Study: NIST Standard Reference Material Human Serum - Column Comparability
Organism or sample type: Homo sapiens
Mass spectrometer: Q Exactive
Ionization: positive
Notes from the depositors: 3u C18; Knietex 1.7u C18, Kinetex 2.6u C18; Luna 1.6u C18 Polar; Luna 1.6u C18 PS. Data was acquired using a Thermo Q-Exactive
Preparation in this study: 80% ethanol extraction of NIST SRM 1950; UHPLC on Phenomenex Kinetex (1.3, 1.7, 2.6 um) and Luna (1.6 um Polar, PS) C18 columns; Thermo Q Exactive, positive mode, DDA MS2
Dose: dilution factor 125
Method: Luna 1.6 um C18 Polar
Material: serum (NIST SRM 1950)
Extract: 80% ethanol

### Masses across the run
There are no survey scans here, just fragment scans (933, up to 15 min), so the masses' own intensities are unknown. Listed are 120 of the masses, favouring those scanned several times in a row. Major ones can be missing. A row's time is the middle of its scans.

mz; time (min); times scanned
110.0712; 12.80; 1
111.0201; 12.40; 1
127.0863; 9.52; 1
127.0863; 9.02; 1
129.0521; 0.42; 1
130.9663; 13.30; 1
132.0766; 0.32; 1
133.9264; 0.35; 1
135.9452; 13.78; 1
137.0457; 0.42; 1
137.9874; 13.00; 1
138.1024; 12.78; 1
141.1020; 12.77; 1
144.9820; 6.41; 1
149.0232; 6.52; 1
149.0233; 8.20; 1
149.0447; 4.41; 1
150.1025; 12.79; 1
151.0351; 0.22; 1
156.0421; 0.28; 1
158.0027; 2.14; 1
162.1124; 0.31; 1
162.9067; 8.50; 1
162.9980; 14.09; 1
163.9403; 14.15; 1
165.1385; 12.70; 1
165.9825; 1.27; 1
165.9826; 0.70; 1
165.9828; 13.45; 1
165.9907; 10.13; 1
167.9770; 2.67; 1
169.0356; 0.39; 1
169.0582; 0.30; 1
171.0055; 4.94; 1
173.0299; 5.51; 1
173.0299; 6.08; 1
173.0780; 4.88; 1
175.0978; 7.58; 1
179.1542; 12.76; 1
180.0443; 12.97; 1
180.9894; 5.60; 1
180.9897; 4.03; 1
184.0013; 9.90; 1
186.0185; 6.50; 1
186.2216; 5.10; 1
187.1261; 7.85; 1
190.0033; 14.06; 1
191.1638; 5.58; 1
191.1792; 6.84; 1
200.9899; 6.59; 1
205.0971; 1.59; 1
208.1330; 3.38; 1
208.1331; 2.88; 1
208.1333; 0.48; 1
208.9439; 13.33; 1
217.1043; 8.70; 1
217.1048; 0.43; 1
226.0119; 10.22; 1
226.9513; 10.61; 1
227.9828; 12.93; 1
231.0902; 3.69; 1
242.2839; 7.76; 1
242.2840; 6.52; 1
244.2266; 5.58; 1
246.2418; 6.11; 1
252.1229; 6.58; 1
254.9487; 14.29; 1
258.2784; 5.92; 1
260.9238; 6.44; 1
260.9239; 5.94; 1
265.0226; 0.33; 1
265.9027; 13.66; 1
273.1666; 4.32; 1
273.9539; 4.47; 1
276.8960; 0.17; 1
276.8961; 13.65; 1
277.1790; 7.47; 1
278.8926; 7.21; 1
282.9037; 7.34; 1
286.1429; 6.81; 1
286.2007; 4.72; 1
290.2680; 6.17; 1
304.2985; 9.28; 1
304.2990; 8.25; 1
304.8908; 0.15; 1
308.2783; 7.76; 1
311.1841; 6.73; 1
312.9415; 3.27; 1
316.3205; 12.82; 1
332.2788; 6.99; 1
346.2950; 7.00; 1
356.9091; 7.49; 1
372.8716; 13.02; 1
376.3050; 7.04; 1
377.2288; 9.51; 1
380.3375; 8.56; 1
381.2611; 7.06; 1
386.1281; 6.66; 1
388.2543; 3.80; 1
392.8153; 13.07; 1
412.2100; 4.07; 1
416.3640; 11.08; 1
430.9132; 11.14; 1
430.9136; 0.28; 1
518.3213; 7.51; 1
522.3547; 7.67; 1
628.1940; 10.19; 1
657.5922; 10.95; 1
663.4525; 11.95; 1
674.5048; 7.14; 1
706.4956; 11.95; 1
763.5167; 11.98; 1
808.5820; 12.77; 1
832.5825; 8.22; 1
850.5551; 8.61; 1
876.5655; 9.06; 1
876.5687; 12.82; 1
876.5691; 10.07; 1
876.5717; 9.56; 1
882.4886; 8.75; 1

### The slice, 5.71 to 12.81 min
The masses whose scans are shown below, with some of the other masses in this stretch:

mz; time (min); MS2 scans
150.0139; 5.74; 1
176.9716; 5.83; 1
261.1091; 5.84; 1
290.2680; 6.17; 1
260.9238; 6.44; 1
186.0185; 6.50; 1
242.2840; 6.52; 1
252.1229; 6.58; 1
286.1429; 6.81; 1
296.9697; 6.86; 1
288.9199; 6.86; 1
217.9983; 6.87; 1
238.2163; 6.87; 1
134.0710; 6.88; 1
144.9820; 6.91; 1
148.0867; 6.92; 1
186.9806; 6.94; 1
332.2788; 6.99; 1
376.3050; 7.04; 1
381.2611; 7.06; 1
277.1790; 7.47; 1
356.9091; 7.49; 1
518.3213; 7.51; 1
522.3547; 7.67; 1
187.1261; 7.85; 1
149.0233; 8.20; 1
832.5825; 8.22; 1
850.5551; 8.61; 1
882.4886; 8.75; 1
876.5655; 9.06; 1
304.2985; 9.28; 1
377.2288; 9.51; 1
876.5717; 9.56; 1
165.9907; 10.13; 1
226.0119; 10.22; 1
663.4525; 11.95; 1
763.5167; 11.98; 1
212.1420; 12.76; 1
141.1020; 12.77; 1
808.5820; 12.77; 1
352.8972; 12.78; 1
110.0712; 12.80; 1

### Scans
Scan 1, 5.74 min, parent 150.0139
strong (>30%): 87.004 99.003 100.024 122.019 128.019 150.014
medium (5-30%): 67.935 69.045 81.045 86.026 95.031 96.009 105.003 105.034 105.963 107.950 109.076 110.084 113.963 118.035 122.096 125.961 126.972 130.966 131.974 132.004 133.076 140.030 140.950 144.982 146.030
Neutral losses: H2O to 132.004, CO to 122.019. Formula: undetermined. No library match.

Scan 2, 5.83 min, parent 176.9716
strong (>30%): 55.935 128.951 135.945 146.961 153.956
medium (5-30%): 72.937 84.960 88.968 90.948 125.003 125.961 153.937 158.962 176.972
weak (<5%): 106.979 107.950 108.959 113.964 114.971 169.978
Likely inorganic or metal-containing ion.

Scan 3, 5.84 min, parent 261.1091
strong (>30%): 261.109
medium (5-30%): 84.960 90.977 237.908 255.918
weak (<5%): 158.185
Composition C13H18NaO4+; not identified further. This ion alone may not settle the call.

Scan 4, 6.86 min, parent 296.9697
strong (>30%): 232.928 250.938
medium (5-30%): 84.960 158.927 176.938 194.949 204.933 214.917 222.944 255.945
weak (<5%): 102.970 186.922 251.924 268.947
Likely inorganic or metal-containing ion.

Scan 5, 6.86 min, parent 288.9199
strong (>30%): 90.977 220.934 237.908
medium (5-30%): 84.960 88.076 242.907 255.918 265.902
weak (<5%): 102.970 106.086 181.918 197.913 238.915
Likely inorganic or metal-containing ion.

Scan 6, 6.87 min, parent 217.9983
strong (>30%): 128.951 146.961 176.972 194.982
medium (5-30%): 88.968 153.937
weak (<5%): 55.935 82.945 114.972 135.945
Likely inorganic or metal-containing ion.

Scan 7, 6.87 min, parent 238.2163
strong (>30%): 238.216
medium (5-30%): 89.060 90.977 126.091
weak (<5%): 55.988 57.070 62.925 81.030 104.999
Best ion formula, uncertain: C15H28NO+. A better scan would help confirm this.

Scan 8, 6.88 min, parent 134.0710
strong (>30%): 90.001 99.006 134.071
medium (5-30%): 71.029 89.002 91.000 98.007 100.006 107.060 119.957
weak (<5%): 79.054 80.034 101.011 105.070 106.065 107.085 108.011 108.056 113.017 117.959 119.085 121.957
Composition C7H8N3+; not identified further. A better scan would help confirm this.

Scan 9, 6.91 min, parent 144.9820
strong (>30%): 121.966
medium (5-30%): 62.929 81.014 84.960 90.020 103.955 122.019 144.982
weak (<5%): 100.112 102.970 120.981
Likely inorganic or metal-containing ion.

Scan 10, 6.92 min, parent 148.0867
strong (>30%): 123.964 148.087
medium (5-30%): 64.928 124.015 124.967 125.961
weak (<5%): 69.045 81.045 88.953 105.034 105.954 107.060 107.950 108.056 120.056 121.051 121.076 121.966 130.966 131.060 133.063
Best ion formula, uncertain: C8H10N3+. A better scan would help confirm this.

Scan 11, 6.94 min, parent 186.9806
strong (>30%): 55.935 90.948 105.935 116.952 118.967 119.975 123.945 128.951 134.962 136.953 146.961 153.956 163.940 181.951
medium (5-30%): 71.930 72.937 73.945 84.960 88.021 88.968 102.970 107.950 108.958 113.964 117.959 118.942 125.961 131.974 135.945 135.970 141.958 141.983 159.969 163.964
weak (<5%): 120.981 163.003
Likely inorganic or metal-containing ion.

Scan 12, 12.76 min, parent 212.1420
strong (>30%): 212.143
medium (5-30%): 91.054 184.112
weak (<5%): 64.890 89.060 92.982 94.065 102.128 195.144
Best ion formula, uncertain: C15H18N+. A better scan would help confirm this.
Assigned peaks:
  m/z 91.054 C7H7+ (C8H11N lost)
  m/z 94.065 C6H8N+ (C9H10 lost)
  m/z 184.112 C13H14N+ (C2H4 lost)
  m/z 212.143 C15H18N+ (precursor)
Structure candidates for C15H17N [M+H]+, most likely first:
  benethamine, c1ccc(CCNCc2ccccc2)cc1 (0.15)
  something else (0.85)

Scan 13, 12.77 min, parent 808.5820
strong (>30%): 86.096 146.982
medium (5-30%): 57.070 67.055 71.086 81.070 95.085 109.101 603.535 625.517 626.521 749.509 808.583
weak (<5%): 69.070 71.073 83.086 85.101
Best ion formula, uncertain: C44H84NNaO8P+.
Assigned peaks:
  m/z 57.070 C4H9+
  m/z 67.055 C5H7+
  m/z 71.086 C5H11+
  m/z 81.070 C6H9+
  m/z 86.096 C5H12N+
  m/z 95.085 C7H11+
  m/z 109.101 C8H13+
  m/z 146.982 C2H5NaO4P+
  m/z 749.509 C41H75NaO8P+ (C3H9N lost)
  m/z 808.583 C44H84NNaO8P+ (precursor)

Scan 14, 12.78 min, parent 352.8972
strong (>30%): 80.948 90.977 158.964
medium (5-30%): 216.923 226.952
Likely inorganic or metal-containing ion.

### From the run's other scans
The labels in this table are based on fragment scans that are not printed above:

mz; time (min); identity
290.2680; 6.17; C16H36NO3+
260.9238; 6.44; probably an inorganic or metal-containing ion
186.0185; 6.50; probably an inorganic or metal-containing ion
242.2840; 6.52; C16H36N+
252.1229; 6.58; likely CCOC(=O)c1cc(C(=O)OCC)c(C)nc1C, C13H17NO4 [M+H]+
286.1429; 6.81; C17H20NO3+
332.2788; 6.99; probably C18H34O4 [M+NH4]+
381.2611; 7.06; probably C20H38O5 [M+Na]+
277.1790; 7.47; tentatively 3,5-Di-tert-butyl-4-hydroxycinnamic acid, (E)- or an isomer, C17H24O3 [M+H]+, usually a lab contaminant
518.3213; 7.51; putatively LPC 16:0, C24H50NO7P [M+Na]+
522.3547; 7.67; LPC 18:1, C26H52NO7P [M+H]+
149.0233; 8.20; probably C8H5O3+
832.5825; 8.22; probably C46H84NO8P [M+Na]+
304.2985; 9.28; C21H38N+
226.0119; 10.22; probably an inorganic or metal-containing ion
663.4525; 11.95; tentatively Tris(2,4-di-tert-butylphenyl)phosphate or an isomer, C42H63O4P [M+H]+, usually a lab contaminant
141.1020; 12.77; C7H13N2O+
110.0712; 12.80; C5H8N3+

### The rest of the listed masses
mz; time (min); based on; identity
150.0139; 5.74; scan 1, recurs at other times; unknown (perhaps background, or a peak's tail)
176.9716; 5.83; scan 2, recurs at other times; probably an inorganic or metal-containing ion (perhaps background, or a peak's tail)
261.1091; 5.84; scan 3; probably C13H18NaO4+
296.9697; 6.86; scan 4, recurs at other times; probably an inorganic or metal-containing ion (perhaps background, or a peak's tail)
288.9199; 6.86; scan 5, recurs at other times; probably an inorganic or metal-containing ion (perhaps background, or a peak's tail)
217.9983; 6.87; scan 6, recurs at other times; probably an inorganic or metal-containing ion (perhaps background, or a peak's tail)
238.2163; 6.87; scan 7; tentatively C15H28NO+
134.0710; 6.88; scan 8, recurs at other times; probably C7H8N3+ (perhaps background, or a peak's tail)
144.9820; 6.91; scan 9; probably an inorganic or metal-containing ion
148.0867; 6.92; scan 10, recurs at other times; tentatively C8H10N3+ (perhaps background, or a peak's tail)
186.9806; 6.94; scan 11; probably an inorganic or metal-containing ion
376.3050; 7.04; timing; probably [M+NH4]+ of the molecule that gives 381.2611 (C20H38O5)
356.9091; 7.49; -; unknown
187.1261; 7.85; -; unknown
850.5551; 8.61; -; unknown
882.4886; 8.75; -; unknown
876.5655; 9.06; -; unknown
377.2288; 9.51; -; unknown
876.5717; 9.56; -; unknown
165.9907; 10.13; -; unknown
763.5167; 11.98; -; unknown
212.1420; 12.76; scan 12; tentatively C15H18N+
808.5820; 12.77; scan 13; tentatively C44H84NNaO8P+
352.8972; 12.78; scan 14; probably an inorganic or metal-containing ion

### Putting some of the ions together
- At 7.06 min, 2 masses probably come from one molecule, C20H38O5: 381.2611 [M+Na]+ and 376.3050 [M+NH4]+.